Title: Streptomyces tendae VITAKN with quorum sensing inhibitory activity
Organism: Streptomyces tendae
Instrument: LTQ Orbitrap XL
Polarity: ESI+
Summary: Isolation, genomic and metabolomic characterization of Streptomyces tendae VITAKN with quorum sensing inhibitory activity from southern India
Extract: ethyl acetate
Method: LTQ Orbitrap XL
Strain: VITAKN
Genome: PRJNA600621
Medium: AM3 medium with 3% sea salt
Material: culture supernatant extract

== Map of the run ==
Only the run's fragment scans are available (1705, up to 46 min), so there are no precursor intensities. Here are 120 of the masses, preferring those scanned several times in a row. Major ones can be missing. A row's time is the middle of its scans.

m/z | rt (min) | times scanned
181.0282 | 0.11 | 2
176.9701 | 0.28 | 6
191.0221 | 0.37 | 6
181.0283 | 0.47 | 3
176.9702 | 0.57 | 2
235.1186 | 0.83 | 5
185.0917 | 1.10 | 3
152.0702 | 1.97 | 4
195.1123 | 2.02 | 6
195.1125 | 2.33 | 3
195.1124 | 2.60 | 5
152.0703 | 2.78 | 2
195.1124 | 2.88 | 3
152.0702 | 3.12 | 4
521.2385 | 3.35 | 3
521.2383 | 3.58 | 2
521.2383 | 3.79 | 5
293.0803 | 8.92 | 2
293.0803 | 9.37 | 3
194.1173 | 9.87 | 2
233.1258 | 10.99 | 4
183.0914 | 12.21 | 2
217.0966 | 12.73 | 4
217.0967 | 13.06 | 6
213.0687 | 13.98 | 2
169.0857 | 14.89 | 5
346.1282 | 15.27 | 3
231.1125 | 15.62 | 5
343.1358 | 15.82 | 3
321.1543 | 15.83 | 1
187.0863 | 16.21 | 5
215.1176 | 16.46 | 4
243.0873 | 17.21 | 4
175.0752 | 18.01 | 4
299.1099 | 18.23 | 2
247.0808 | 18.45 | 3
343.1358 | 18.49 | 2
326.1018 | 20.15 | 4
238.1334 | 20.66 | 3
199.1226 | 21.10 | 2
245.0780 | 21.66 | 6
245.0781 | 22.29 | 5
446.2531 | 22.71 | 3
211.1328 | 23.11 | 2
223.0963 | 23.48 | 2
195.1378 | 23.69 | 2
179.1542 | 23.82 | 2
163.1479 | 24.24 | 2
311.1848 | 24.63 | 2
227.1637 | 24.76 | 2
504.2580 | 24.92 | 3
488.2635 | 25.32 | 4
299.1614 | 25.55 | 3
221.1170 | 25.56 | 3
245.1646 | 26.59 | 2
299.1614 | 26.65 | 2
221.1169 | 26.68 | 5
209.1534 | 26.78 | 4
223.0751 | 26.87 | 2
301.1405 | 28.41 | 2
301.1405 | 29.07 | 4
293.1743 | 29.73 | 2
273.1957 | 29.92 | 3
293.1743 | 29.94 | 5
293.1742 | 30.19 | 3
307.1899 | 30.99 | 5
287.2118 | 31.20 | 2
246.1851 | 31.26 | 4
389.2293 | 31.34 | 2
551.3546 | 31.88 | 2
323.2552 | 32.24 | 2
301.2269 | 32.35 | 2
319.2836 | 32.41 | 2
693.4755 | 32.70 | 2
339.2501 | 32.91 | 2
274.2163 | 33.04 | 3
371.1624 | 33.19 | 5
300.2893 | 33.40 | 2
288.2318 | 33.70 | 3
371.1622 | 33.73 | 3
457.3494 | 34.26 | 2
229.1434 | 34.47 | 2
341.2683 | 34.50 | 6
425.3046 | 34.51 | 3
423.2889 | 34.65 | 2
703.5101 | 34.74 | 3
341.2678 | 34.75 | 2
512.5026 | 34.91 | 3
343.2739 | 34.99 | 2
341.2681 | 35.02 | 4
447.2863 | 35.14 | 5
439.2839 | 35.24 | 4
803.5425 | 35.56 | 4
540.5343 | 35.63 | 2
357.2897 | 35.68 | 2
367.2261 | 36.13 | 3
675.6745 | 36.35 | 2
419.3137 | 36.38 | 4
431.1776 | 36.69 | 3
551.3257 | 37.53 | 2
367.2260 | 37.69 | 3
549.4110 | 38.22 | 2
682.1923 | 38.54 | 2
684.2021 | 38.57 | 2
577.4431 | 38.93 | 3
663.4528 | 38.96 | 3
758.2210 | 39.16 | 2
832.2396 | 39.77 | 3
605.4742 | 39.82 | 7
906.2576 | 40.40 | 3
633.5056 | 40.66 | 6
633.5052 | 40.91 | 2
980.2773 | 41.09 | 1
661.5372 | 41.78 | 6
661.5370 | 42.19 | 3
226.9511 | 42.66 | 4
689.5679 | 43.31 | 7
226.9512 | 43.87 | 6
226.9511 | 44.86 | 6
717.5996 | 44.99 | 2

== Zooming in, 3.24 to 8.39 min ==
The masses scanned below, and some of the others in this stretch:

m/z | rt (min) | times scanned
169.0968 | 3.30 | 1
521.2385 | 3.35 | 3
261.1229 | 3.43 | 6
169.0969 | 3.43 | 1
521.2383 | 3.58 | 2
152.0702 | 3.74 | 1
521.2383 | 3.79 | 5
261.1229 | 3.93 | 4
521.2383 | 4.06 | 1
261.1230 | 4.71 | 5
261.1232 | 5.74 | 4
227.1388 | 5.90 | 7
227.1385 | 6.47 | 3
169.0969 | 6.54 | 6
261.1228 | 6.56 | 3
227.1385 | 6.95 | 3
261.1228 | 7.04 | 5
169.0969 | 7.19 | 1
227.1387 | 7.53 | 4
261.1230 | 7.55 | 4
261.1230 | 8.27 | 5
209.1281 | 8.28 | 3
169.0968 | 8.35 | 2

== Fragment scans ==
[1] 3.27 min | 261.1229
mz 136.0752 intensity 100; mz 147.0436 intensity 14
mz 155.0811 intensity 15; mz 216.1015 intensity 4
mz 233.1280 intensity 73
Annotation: C14H17N2O3+; most likely C14H16N2O3 as [M+H]+. No structure assigned.
Fragment ions:
136.0752 C8H10NO+
147.0436 C9H7O2+
155.0811 C7H11N2O2+
216.1015 C13H14NO2+ (loss of CH3NO)
233.1280 C13H17N2O2+ (loss of CO)
Chance of each structure for C14H16N2O3 [M+H]+:
cyclo(tyrosyl-prolyl), O=C1NC(Cc2ccc(O)cc2)C(=O)N2CCCC12 (16%)
none of these (84%)

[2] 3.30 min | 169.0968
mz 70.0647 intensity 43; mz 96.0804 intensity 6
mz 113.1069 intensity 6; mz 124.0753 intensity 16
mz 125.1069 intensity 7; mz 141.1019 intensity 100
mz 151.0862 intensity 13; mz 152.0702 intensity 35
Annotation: [M+H]+ of C8H12N2O2; best candidate, uncertain: Cyclo(-Ala-Pro), CC1N=C(O)C2CCCN2C1=O.
Fragment ions:
70.0647 C4H8N+ (loss of C4H5NO2)
96.0804 C6H10N+ (loss of C2H3NO2)
113.1069 C6H13N2+ (loss of C2O2)
124.0753 C7H10NO+ (loss of CH3NO)
125.1069 C7H13N2+ (loss of CO2)
141.1019 C7H13N2O+ (loss of CO)
151.0862 C8H11N2O+ (loss of H2O)
152.0702 C8H10NO2+ (loss of NH3)
Chance of each structure for C8H12N2O2 [M+H]+:
Cyclo(-Ala-Pro), CC1N=C(O)C2CCCN2C1=O (60%)
none of these (40%)

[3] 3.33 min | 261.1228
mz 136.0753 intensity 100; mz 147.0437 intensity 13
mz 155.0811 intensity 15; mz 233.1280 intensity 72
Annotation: C14H17N2O3+; most likely C14H16N2O3 as [M+H]+. No structure assigned.
Fragment ions:
136.0753 C8H10NO+
147.0437 C9H7O2+
155.0811 C7H11N2O2+
233.1280 C13H17N2O2+ (loss of CO)
Chance of each structure for C14H16N2O3 [M+H]+:
cyclo(tyrosyl-prolyl), O=C1NC(Cc2ccc(O)cc2)C(=O)N2CCCC12 (16%)
none of these (84%)

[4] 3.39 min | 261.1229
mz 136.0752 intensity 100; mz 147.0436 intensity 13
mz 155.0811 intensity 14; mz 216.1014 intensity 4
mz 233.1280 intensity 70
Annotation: C14H17N2O3+; most likely C14H16N2O3 as [M+H]+. No structure assigned.
Fragment ions:
136.0752 C8H10NO+
147.0436 C9H7O2+
155.0811 C7H11N2O2+
216.1014 C13H14NO2+ (loss of CH3NO)
233.1280 C13H17N2O2+ (loss of CO)
Chance of each structure for C14H16N2O3 [M+H]+:
cyclo(tyrosyl-prolyl), O=C1NC(Cc2ccc(O)cc2)C(=O)N2CCCC12 (16%)
none of these (84%)

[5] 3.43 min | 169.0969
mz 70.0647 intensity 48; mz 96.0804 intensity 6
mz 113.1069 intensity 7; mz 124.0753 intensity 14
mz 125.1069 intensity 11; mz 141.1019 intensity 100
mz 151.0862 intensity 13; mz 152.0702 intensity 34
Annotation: [M+H]+ of C8H12N2O2; best candidate, uncertain: Cyclo(-Ala-Pro), CC1N=C(O)C2CCCN2C1=O.
Fragment ions:
70.0647 C4H8N+ (loss of C4H5NO2)
96.0804 C6H10N+ (loss of C2H3NO2)
113.1069 C6H13N2+ (loss of C2O2)
124.0753 C7H10NO+ (loss of CH3NO)
125.1069 C7H13N2+ (loss of CO2)
141.1019 C7H13N2O+ (loss of CO)
151.0862 C8H11N2O+ (loss of H2O)
152.0702 C8H10NO2+ (loss of NH3)
Chance of each structure for C8H12N2O2 [M+H]+:
Cyclo(-Ala-Pro), CC1N=C(O)C2CCCN2C1=O (60%)
none of these (40%)

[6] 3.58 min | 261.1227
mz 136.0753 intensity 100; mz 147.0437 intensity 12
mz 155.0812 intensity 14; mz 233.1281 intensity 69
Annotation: C14H17N2O3+; most likely C14H16N2O3 as [M+H]+. No structure assigned.
Fragment ions:
136.0753 C8H10NO+
147.0437 C9H7O2+
155.0812 C7H11N2O2+
233.1281 C13H17N2O2+ (loss of CO)
Chance of each structure for C14H16N2O3 [M+H]+:
cyclo(tyrosyl-prolyl), O=C1NC(Cc2ccc(O)cc2)C(=O)N2CCCC12 (16%)
none of these (84%)

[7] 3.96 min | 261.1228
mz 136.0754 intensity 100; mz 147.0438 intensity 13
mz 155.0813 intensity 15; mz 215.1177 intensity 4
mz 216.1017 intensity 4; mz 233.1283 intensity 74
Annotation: C14H17N2O3+; most likely C14H16N2O3 as [M+H]+. No structure assigned.
Fragment ions:
136.0754 C8H10NO+
147.0438 C9H7O2+
155.0813 C7H11N2O2+
215.1177 C13H15N2O+ (loss of CH2O2)
216.1017 C13H14NO2+ (loss of CH3NO)
233.1283 C13H17N2O2+ (loss of CO)
Chance of each structure for C14H16N2O3 [M+H]+:
cyclo(tyrosyl-prolyl), O=C1NC(Cc2ccc(O)cc2)C(=O)N2CCCC12 (16%)
none of these (84%)

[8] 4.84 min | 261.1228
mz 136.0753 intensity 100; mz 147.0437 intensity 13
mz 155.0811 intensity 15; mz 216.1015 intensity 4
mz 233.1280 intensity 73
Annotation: C14H17N2O3+; most likely C14H16N2O3 as [M+H]+. No structure assigned.
Fragment ions:
136.0753 C8H10NO+
147.0437 C9H7O2+
155.0811 C7H11N2O2+
216.1015 C13H14NO2+ (loss of CH3NO)
233.1280 C13H17N2O2+ (loss of CO)
Chance of each structure for C14H16N2O3 [M+H]+:
cyclo(tyrosyl-prolyl), O=C1NC(Cc2ccc(O)cc2)C(=O)N2CCCC12 (16%)
none of these (84%)

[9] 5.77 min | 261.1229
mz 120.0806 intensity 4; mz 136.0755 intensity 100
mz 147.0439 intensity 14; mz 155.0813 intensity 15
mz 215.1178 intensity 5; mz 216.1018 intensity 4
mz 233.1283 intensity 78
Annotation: C14H17N2O3+; most likely C14H16N2O3 as [M+H]+. No structure assigned.
Fragment ions:
120.0806 C8H10N+
136.0755 C8H10NO+
147.0439 C9H7O2+
155.0813 C7H11N2O2+
215.1178 C13H15N2O+ (loss of CH2O2)
216.1018 C13H14NO2+ (loss of CH3NO)
233.1283 C13H17N2O2+ (loss of CO)
Chance of each structure for C14H16N2O3 [M+H]+:
cyclo(tyrosyl-prolyl), O=C1NC(Cc2ccc(O)cc2)C(=O)N2CCCC12 (16%)
none of these (84%)

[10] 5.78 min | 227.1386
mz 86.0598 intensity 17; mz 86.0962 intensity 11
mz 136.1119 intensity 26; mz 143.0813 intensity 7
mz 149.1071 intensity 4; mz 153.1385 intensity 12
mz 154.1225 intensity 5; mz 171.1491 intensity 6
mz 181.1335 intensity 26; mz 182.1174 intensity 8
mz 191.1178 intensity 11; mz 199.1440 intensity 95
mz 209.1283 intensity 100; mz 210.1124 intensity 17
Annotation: C11H19N2O3+; most likely C11H18N2O3 as [M+H]+. No structure assigned.
Fragment ions:
86.0598 C4H8NO+
86.0962 C5H12N+
136.1119 C9H14N+ (loss of C2H5NO3)
143.0813 C6H11N2O2+ (loss of C5H8O)
149.1071 C9H13N2+ (loss of C2H6O3)
153.1385 C9H17N2+ (loss of C2H2O3)
154.1225 C9H16NO+ (loss of C2H3NO2)
171.1491 C9H19N2O+ (loss of C2O2)
181.1335 C10H17N2O+ (loss of CH2O2)
182.1174 C10H16NO2+ (loss of CH3NO)
191.1178 C11H15N2O+ (loss of 2 H2O)
199.1440 C10H19N2O2+ (loss of CO)
209.1283 C11H17N2O2+ (loss of H2O)
210.1124 C11H16NO3+ (loss of NH3)

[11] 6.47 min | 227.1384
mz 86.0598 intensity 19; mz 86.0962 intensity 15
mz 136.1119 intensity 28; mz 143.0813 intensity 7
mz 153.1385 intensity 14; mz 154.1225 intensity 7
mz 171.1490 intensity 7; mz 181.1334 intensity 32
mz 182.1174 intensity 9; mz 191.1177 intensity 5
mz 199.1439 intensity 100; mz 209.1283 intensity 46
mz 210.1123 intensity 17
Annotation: C11H19N2O3+; most likely C11H18N2O3 as [M+H]+. No structure assigned.
Fragment ions:
86.0598 C4H8NO+
86.0962 C5H12N+
136.1119 C9H14N+ (loss of C2H5NO3)
143.0813 C6H11N2O2+ (loss of C5H8O)
153.1385 C9H17N2+ (loss of C2H2O3)
154.1225 C9H16NO+ (loss of C2H3NO2)
171.1490 C9H19N2O+ (loss of C2O2)
181.1334 C10H17N2O+ (loss of CH2O2)
182.1174 C10H16NO2+ (loss of CH3NO)
191.1177 C11H15N2O+ (loss of 2 H2O)
199.1439 C10H19N2O2+ (loss of CO)
209.1283 C11H17N2O2+ (loss of H2O)
210.1123 C11H16NO3+ (loss of NH3)

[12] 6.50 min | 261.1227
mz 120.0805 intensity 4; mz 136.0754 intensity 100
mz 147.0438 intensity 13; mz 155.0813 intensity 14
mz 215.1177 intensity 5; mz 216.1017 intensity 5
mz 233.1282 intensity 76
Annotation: C14H17N2O3+; most likely C14H16N2O3 as [M+H]+. No structure assigned.
Fragment ions:
120.0805 C8H10N+
136.0754 C8H10NO+
147.0438 C9H7O2+
155.0813 C7H11N2O2+
215.1177 C13H15N2O+ (loss of CH2O2)
216.1017 C13H14NO2+ (loss of CH3NO)
233.1282 C13H17N2O2+ (loss of CO)
Chance of each structure for C14H16N2O3 [M+H]+:
cyclo(tyrosyl-prolyl), O=C1NC(Cc2ccc(O)cc2)C(=O)N2CCCC12 (16%)
none of these (84%)

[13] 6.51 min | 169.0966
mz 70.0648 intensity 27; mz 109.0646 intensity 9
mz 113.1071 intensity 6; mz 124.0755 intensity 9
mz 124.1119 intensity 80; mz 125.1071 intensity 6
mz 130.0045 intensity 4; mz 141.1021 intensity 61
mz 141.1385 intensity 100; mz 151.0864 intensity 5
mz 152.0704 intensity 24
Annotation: C8H13N2O2+; most likely C8H12N2O2 as [M+H]+. No structure assigned. Much of the strong signal is not assigned to this ion.

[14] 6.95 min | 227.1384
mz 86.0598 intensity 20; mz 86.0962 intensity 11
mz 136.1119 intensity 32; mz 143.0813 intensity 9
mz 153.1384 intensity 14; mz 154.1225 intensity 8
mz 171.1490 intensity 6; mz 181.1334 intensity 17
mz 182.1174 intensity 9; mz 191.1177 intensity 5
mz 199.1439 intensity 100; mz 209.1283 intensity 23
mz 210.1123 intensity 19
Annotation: C11H19N2O3+; most likely C11H18N2O3 as [M+H]+. No structure assigned.
Fragment ions:
86.0598 C4H8NO+
86.0962 C5H12N+
136.1119 C9H14N+ (loss of C2H5NO3)
143.0813 C6H11N2O2+ (loss of C5H8O)
153.1384 C9H17N2+ (loss of C2H2O3)
154.1225 C9H16NO+ (loss of C2H3NO2)
171.1490 C9H19N2O+ (loss of C2O2)
181.1334 C10H17N2O+ (loss of CH2O2)
182.1174 C10H16NO2+ (loss of CH3NO)
191.1177 C11H15N2O+ (loss of 2 H2O)
199.1439 C10H19N2O2+ (loss of CO)
209.1283 C11H17N2O2+ (loss of H2O)
210.1123 C11H16NO3+ (loss of NH3)

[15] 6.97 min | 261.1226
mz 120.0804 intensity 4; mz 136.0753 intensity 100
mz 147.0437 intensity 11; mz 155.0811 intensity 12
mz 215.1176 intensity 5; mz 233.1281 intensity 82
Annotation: C14H17N2O3+; most likely C14H16N2O3 as [M+H]+. No structure assigned.
Fragment ions:
120.0804 C8H10N+
136.0753 C8H10NO+
147.0437 C9H7O2+
155.0811 C7H11N2O2+
215.1176 C13H15N2O+ (loss of CH2O2)
233.1281 C13H17N2O2+ (loss of CO)
Chance of each structure for C14H16N2O3 [M+H]+:
cyclo(tyrosyl-prolyl), O=C1NC(Cc2ccc(O)cc2)C(=O)N2CCCC12 (16%)
none of these (84%)

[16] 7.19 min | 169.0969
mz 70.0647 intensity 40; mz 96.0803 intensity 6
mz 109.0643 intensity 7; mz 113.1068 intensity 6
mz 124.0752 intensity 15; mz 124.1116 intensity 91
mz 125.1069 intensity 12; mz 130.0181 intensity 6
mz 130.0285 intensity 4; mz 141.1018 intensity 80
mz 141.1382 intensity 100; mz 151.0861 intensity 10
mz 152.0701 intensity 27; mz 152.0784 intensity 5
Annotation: C8H13N2O2+; most likely C8H12N2O2 as [M+H]+. No structure assigned. Much of the strong signal is not assigned to this ion.

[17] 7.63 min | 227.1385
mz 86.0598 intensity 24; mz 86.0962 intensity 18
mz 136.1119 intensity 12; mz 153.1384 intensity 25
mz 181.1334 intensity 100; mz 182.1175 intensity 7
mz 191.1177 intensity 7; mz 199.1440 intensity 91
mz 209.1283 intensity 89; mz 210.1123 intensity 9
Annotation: C11H19N2O3+; most likely C11H18N2O3 as [M+H]+. No structure assigned.
Fragment ions:
86.0598 C4H8NO+
86.0962 C5H12N+
136.1119 C9H14N+ (loss of C2H5NO3)
153.1384 C9H17N2+ (loss of C2H2O3)
181.1334 C10H17N2O+ (loss of CH2O2)
182.1175 C10H16NO2+ (loss of CH3NO)
191.1177 C11H15N2O+ (loss of 2 H2O)
199.1440 C10H19N2O2+ (loss of CO)
209.1283 C11H17N2O2+ (loss of H2O)
210.1123 C11H16NO3+ (loss of NH3)

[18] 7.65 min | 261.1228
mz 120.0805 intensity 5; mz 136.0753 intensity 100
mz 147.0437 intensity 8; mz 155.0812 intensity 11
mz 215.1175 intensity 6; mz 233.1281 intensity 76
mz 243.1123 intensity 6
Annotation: C14H17N2O3+; most likely C14H16N2O3 as [M+H]+. No structure assigned.
Fragment ions:
120.0805 C8H10N+
136.0753 C8H10NO+
147.0437 C9H7O2+
155.0812 C7H11N2O2+
215.1175 C13H15N2O+ (loss of CH2O2)
233.1281 C13H17N2O2+ (loss of CO)
243.1123 C14H15N2O2+ (loss of H2O)
Chance of each structure for C14H16N2O3 [M+H]+:
cyclo(tyrosyl-prolyl), O=C1NC(Cc2ccc(O)cc2)C(=O)N2CCCC12 (16%)
none of these (84%)

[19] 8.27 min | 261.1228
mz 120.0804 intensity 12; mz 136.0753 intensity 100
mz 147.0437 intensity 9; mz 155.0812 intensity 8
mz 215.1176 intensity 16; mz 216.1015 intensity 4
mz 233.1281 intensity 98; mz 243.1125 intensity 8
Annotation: C14H17N2O3+; most likely C14H16N2O3 as [M+H]+. No structure assigned.
Fragment ions:
120.0804 C8H10N+
136.0753 C8H10NO+
147.0437 C9H7O2+
155.0812 C7H11N2O2+
215.1176 C13H15N2O+ (loss of CH2O2)
216.1015 C13H14NO2+ (loss of CH3NO)
233.1281 C13H17N2O2+ (loss of CO)
243.1125 C14H15N2O2+ (loss of H2O)
Chance of each structure for C14H16N2O3 [M+H]+:
cyclo(tyrosyl-prolyl), O=C1NC(Cc2ccc(O)cc2)C(=O)N2CCCC12 (15%)
none of these (85%)

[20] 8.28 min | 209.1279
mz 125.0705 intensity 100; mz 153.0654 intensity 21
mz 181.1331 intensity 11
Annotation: The ion is C11H17N2O2+.
Fragment ions:
125.0705 C6H9N2O+ (loss of C5H8O)
153.0654 C7H9N2O2+ (loss of C4H8)
181.1331 C10H17N2O+ (loss of CO)

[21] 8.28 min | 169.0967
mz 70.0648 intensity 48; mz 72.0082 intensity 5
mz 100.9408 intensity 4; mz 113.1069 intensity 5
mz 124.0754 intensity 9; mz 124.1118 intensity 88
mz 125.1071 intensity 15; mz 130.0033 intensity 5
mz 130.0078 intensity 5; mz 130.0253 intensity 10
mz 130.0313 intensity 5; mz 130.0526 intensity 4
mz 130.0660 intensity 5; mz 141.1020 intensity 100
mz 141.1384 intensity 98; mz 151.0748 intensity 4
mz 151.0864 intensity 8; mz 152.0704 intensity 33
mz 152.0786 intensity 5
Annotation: C8H13N2O2+; most likely C8H12N2O2 as [M+H]+. No structure assigned.
Fragment ions:
70.0648 C4H8N+ (loss of C4H5NO2)
72.0082 C2H2NO2+ (loss of C6H11N)
113.1069 C6H13N2+ (loss of C2O2)
124.0754 C7H10NO+ (loss of CH3NO)
125.1071 C7H13N2+ (loss of CO2)
141.1020 C7H13N2O+ (loss of CO)
151.0864 C8H11N2O+ (loss of H2O)
152.0704 C8H10NO2+ (loss of NH3)
Chance of each structure for C8H12N2O2 [M+H]+:
Cyclo(-Ala-Pro), CC1N=C(O)C2CCCN2C1=O (32%)
none of these (68%)

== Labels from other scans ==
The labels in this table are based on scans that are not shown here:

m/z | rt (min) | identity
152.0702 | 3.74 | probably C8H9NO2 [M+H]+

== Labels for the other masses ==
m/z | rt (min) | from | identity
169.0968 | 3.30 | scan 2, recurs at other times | tentatively Cyclo(-Ala-Pro), C8H12N2O2 [M+H]+ (perhaps background, or a peak's tail)
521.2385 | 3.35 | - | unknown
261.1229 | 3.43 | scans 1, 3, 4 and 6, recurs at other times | probably C14H16N2O3 [M+H]+ (perhaps background, or a peak's tail)
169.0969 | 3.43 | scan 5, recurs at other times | tentatively Cyclo(-Ala-Pro), C8H12N2O2 [M+H]+ (perhaps background, or a peak's tail)
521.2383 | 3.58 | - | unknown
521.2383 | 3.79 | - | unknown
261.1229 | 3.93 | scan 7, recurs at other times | probably C14H16N2O3 [M+H]+ (perhaps background, or a peak's tail)
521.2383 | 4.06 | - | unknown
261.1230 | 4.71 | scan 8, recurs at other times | probably C14H16N2O3 [M+H]+ (perhaps background, or a peak's tail)
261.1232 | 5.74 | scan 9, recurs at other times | probably C14H16N2O3 [M+H]+ (perhaps background, or a peak's tail)
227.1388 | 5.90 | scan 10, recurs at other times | probably C11H18N2O3 [M+H]+ (perhaps background, or a peak's tail)
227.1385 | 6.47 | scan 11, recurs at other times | probably C11H18N2O3 [M+H]+ (perhaps background, or a peak's tail)
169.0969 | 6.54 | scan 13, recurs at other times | probably C8H12N2O2 [M+H]+ (the spectrum may be mixed) (perhaps background, or a peak's tail)
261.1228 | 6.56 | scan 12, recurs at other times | probably C14H16N2O3 [M+H]+ (perhaps background, or a peak's tail)
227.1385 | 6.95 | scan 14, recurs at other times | probably C11H18N2O3 [M+H]+ (perhaps background, or a peak's tail)
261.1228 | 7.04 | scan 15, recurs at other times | probably C14H16N2O3 [M+H]+ (perhaps background, or a peak's tail)
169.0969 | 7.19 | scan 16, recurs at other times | probably C8H12N2O2 [M+H]+ (the spectrum may be mixed) (perhaps background, or a peak's tail)
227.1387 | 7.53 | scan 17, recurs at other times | probably C11H18N2O3 [M+H]+ (perhaps background, or a peak's tail)
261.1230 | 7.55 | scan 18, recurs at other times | probably C14H16N2O3 [M+H]+ (perhaps background, or a peak's tail)
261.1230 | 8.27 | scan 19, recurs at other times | probably C14H16N2O3 [M+H]+ (perhaps background, or a peak's tail)
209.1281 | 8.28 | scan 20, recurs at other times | C11H17N2O2+ (perhaps background, or a peak's tail)
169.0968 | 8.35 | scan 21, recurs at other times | probably C8H12N2O2 [M+H]+ (perhaps background, or a peak's tail)